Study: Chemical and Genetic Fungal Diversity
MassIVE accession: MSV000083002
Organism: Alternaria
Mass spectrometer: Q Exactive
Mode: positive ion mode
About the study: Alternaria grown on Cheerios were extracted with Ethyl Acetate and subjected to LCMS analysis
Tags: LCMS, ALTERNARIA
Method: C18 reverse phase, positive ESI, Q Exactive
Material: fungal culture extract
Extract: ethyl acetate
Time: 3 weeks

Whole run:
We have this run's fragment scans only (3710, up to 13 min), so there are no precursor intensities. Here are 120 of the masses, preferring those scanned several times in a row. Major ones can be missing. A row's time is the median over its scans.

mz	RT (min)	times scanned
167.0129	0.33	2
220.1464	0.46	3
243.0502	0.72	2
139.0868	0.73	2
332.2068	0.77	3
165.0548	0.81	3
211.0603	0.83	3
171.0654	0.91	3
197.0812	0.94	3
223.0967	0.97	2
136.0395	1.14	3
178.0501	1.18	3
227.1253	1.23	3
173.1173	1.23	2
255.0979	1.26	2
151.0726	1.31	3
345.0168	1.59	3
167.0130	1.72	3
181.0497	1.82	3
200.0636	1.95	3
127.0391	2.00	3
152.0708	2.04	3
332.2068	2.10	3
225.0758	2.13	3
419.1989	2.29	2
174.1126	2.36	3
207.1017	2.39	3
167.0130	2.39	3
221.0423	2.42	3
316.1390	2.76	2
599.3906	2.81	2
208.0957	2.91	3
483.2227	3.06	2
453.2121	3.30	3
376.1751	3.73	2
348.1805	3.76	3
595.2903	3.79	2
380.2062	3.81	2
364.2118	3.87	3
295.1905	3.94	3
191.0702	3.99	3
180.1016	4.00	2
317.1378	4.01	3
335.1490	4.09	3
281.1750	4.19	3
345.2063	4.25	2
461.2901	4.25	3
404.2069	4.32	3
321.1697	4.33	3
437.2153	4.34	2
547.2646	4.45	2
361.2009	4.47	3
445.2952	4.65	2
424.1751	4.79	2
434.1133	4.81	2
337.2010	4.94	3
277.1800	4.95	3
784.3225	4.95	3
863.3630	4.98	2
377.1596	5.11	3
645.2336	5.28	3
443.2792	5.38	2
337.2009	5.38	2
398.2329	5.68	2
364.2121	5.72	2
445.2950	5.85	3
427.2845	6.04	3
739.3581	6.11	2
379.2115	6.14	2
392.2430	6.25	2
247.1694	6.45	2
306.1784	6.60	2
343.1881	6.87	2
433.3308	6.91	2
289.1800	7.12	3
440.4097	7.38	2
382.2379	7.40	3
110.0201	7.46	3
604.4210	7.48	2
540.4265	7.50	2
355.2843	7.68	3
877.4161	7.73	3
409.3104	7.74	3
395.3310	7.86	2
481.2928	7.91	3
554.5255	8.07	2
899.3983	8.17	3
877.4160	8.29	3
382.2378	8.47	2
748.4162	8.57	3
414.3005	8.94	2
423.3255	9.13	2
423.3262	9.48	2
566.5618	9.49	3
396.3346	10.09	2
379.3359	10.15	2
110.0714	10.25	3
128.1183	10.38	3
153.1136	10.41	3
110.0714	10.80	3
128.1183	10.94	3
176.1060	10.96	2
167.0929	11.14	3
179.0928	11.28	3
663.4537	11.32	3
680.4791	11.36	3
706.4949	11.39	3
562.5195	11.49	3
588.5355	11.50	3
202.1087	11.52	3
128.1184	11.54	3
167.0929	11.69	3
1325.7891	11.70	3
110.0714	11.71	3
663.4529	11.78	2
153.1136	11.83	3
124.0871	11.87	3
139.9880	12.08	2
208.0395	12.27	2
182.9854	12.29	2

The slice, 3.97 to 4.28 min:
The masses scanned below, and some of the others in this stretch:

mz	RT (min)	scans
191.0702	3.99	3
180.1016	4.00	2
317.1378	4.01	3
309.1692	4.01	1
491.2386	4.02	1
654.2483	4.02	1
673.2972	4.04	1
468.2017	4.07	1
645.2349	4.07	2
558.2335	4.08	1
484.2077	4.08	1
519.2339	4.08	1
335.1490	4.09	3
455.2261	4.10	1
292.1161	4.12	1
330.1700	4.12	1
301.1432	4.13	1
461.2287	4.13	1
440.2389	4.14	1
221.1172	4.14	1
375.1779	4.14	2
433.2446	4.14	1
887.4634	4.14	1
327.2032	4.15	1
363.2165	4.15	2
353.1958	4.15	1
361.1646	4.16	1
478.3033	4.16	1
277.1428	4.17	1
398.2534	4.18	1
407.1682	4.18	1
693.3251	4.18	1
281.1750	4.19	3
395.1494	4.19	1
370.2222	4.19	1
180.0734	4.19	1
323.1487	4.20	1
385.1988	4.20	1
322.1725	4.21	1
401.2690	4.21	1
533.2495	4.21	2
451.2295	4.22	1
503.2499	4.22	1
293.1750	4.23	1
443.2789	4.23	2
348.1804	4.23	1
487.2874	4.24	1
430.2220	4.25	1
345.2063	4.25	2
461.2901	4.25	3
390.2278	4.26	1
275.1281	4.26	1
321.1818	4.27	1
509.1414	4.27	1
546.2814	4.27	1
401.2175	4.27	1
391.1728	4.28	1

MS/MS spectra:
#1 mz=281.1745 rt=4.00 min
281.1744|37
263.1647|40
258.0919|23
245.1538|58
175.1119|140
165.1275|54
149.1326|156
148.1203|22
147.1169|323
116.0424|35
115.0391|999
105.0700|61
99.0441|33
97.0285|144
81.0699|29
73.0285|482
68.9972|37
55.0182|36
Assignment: Likely formula C16H24O4 ([M+H]+, ion C16H25O4+).

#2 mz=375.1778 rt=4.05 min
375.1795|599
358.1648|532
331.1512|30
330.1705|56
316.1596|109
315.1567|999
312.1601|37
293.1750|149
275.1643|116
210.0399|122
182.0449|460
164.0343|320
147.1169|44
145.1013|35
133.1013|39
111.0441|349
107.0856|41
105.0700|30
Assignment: Likely formula C19H28O6 ([M+Na]+, ion C19H28NaO6+).

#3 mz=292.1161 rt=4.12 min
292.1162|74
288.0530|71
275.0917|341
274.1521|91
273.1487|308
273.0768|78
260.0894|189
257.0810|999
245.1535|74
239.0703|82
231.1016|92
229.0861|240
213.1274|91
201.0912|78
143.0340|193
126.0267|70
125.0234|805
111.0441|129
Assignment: Neutral losses: CH4O to 260.0894. The ion is C13H19NNaO5+. A better scan would help confirm this.

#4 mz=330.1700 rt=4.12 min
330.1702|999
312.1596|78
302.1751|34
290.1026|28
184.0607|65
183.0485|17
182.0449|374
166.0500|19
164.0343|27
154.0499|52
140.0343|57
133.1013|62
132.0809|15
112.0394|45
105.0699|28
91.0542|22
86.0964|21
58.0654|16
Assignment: Likely formula C19H23NO4 ([M+H]+, ion C19H24NO4+).

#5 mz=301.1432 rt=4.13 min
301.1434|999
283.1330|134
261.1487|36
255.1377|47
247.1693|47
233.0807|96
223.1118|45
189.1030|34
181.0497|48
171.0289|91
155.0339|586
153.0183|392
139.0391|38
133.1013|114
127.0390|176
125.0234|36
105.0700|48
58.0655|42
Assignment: Assigned ions: 283.1330 C18H19O3+, 233.0807 C13H13O4+, 155.0339 C7H7O4+, 153.0183 C7H5O4+, 133.1013 C10H13+, 127.0390 C6H7O3+. The ion is C18H21O4+.

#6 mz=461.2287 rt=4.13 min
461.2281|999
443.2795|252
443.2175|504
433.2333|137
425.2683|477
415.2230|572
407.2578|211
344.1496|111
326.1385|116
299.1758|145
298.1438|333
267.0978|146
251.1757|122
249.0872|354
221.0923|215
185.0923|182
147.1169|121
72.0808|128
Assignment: Neutral losses: H2O to 443.2175, CO to 433.2333, CH2O2 to 415.2230, C6H10O5 to 299.1758. Likely formula C24H32N2O7 ([M+H]+, ion C24H33N2O7+).

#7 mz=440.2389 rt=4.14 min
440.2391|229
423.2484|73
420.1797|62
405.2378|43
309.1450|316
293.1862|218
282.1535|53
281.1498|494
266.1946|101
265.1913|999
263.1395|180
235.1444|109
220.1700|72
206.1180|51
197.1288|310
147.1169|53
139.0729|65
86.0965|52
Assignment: By mass alone: 147.1169 C11H15+, 86.0965 C5H12N+. Tentative formulas, best first: C21H34N3O7+ 0.59. If right, neutral C21H33N3O7, [M+H]+.

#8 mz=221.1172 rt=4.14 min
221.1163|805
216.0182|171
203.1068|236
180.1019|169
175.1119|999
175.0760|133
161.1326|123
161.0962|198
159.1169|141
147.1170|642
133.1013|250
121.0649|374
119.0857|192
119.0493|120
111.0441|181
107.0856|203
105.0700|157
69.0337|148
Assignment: Likely formula C13H16O3 ([M+H]+, ion C13H17O3+).

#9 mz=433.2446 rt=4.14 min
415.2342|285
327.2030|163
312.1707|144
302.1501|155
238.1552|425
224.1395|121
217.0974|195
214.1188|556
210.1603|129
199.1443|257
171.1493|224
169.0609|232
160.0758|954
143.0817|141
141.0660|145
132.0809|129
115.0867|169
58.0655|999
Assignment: Neutral losses: H2O to 415.2342. [M+H]+ of C22H32N4O5; a weak lead is CC(C)CC1NC(=O)C(C)N(C)C(=O)CNC(=O)C(C(O)c2ccccc2)N(C)C1=O or something close to it.

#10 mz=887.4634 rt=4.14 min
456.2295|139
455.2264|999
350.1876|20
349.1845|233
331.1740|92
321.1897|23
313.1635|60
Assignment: Appears at about the same time as scan 9, and together they fit one molecule, C22H32N4O5, as [M+H]+ there and [2M+Na]+ here. [2M+Na]+ of C22H32N4O5; a weak lead is CC(C)CC1NC(=O)C(C)N(C)C(=O)CNC(=O)C(C(O)c2ccccc2)N(C)C1=O or something close to it. This ion alone may not settle the call.

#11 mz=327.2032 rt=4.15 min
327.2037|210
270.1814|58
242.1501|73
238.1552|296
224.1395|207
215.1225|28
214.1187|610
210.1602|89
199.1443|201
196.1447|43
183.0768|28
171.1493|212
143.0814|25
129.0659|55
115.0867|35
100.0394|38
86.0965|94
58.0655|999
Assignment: Likely formula C15H26N4O4 ([M+H]+, ion C15H27N4O4+). Likely class: Carboxylic acids and derivatives.

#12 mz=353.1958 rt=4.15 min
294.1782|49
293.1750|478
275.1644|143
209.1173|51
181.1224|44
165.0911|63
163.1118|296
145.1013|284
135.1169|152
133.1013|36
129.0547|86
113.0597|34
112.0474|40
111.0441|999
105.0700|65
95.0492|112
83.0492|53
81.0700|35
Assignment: Elutes with scan 2, and the two masses fit one molecule, C19H28O6, as [M+Na]+ there and [M+H]+ here. The ion is then C19H29O6+.

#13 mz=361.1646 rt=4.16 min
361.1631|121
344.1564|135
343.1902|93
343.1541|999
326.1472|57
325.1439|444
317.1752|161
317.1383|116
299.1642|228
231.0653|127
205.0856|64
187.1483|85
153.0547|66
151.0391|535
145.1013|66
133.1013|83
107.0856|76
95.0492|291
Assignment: Likely formula C20H24O6 ([M+H]+, ion C20H25O6+).

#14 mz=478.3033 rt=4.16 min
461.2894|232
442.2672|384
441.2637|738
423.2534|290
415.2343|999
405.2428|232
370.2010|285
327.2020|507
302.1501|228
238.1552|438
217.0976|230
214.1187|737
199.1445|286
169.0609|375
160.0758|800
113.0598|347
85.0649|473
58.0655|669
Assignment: By mass alone: 169.0609 C7H9N2O3+, 113.0598 C6H9O2+, 85.0649 C5H9O+, 58.0655 C3H8N+.

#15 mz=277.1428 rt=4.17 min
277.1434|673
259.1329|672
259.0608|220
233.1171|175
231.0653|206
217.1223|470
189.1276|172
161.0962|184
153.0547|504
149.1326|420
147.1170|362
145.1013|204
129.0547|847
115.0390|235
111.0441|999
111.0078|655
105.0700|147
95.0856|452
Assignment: Assigned ions: 259.1329 C16H19O3+, 217.1223 C14H17O2+, 153.0547 C8H9O3+, 129.0547 C6H9O3+, 111.0441 C6H7O2+, 111.0078 C5H3O3+. The ion is C16H21O4+.

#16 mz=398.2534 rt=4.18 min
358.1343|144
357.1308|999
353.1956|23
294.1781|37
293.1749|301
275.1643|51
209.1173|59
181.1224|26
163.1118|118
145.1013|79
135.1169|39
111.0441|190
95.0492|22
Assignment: Ion formula probably C21H36NO6+. A better scan would help confirm this. Much of the strong signal is not assigned to this ion.

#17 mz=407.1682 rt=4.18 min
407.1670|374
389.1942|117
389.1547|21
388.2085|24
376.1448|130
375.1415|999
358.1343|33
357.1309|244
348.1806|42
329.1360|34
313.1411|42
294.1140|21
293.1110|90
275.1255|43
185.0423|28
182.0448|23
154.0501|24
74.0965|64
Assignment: Neutral losses: CH4O to 375.1415. Ion formula probably C19H28NaO8+. A better scan would help confirm this.

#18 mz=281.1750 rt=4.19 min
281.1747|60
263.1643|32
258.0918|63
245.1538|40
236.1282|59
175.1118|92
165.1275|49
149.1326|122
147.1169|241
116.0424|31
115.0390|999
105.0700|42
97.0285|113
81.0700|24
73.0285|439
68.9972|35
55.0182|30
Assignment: Assigned product ions: 149.1326 C11H17+, 147.1169 C11H15+, 115.0390 C5H7O3+, 73.0285 C3H5O2+. The ion is C16H25O4+.

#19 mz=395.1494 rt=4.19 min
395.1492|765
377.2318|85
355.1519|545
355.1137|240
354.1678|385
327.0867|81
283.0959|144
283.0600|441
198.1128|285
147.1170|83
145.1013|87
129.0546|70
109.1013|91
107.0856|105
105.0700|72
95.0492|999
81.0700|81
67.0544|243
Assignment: By mass alone: 145.1013 C11H13+, 109.1013 C8H13+, 107.0856 C8H11+, 95.0492 C6H7O+, 67.0544 C5H7+.

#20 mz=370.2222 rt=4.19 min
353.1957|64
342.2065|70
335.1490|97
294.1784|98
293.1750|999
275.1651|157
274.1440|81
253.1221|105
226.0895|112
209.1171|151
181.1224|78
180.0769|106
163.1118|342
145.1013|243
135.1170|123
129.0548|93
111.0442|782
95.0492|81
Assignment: Appears at about the same time as scan 2, and the two masses fit one molecule, C19H28O6, as [M+Na]+ there and [M+NH4]+ here. That would make the ion C19H32NO6+.

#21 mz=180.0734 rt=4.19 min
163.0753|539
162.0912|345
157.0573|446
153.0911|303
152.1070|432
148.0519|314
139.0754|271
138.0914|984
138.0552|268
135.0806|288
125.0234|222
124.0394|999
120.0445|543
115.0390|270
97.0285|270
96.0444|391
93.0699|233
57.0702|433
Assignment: By mass alone: 97.0285 C5H5O2+, 96.0444 C5H6NO+, 57.0702 C4H9+.

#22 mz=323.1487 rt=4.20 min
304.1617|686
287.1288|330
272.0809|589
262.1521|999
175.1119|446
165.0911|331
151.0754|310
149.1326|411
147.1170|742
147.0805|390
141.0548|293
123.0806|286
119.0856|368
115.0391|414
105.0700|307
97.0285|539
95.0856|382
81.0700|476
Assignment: Neutral losses: 2 H2O to 287.1288, C6H8O6 to 147.1170. Ion formula probably C17H23O6+.

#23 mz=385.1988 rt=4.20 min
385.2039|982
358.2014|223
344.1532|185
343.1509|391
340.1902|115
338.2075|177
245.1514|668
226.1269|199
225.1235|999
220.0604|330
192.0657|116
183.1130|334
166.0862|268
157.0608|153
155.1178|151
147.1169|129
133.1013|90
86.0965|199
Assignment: Neutral losses: C3H6 to 343.1509. By mass alone: 157.0608 C6H9N2O3+, 155.1178 C8H15N2O+, 147.1169 C11H15+, 133.1013 C10H13+, 86.0965 C5H12N+. Often a marker: 86.0965 (leucine or isoleucine immonium); isomers are possible.

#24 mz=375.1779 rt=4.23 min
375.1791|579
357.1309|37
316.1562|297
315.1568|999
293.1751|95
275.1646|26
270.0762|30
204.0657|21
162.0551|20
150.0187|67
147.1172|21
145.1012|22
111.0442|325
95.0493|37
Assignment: Likely formula C19H28O6 ([M+Na]+, ion C19H28NaO6+).
Possible structures for C19H28O6 [M+Na]+ (probability): CC(=O)OCC12OC3C=C(C)C(O)CC3(C)C1(C)CCC2OC(C)=O, p=0.08; C=CC(C)C(=O)C=C(CCC(=C)COC(C)=O)C(C)(O)COC(C)=O, p=0.03; none of these, p=0.89

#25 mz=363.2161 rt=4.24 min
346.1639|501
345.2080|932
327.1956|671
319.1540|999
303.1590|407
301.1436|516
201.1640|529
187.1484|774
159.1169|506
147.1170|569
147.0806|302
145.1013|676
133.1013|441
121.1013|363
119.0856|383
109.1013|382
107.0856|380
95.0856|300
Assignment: Neutral losses: 2 H2O to 327.1956, C6H10O5 to 201.1640. Likely formula C21H30O5 ([M+H]+, ion C21H31O5+).

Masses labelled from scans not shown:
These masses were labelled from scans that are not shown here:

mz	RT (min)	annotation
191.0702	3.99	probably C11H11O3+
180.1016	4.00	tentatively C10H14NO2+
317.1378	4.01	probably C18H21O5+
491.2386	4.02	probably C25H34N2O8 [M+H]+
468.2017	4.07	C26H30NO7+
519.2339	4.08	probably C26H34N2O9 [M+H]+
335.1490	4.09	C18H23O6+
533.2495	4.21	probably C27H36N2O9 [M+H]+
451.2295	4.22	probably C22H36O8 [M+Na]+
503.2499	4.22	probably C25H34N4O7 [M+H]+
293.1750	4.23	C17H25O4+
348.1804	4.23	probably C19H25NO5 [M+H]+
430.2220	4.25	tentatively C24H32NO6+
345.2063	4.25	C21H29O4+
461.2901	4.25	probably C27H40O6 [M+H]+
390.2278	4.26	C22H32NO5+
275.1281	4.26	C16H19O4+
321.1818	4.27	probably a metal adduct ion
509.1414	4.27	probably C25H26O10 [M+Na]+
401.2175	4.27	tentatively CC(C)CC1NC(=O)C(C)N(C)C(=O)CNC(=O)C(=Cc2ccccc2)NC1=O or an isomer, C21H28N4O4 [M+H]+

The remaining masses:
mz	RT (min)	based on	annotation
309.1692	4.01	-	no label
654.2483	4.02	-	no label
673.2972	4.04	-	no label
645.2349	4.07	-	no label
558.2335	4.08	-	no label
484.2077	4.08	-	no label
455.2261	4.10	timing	probably [M+Na]+ of the molecule that gives 433.2446 (C22H32N4O5)
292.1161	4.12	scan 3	probably C13H19NNaO5+
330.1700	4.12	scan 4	probably C19H23NO4 [M+H]+
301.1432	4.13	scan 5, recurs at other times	C18H21O4+ (perhaps background, or a peak's tail)
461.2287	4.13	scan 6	probably C24H32N2O7 [M+H]+
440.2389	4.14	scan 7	no label
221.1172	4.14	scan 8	probably C13H16O3 [M+H]+
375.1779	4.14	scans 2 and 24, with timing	probably [M+Na]+ of the molecule that gives 370.2222 (C19H28O6)
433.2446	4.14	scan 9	tentatively CC(C)CC1NC(=O)C(C)N(C)C(=O)CNC(=O)C(C(O)c2ccccc2)N(C)C1=O or an isomer, C22H32N4O5 [M+H]+
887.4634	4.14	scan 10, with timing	probably [2M+Na]+ of the molecule that gives 433.2446 (C22H32N4O5)
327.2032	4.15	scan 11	probably C15H26N4O4 [M+H]+
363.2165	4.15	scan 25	probably C21H30O5 [M+H]+
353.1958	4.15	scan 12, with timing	probably [M+H]+ of the molecule that gives 370.2222 (C19H28O6)
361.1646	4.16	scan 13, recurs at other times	probably C20H24O6 [M+H]+ (perhaps background, or a peak's tail)
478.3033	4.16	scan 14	no label
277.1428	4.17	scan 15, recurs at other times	C16H21O4+ (perhaps background, or a peak's tail)
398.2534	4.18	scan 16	tentatively C21H36NO6+ (the spectrum may be mixed)
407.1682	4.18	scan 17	tentatively C19H28NaO8+
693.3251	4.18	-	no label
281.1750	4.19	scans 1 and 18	probably C16H24O4 [M+H]+
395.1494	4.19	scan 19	no label
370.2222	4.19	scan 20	probably C19H28O6 [M+NH4]+
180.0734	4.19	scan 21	no label
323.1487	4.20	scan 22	tentatively C17H23O6+
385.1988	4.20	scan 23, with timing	probably [M+Na]+ of the molecule that gives 363.2165 (C21H30O5)
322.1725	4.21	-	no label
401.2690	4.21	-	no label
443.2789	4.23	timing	probably [M+H-H2O]+ of the molecule that gives 461.2901 (C27H40O6)
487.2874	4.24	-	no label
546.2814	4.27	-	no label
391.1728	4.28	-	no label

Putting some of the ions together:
- At 4.14 min, 3 masses probably come from one molecule, tentatively CC(C)CC1NC(=O)C(C)N(C)C(=O)CNC(=O)C(C(O)c2ccccc2)N(C)C1=O or an isomer (C22H32N4O5): 433.2446 [M+H]+, 455.2261 [M+Na]+ and 887.4634 [2M+Na]+.
- At 4.15 min, 2 masses probably come from one molecule, C21H30O5: 363.2165 [M+H]+ and 385.1988 [M+Na]+.
- At 4.19 min, 3 masses probably come from one molecule, C19H28O6: 370.2222 [M+NH4]+, 353.1958 [M+H]+ and 375.1779 [M+Na]+.
- At 4.25 min, 2 masses probably come from one molecule, C27H40O6: 461.2901 [M+H]+ and 443.2789 [M+H-H2O]+.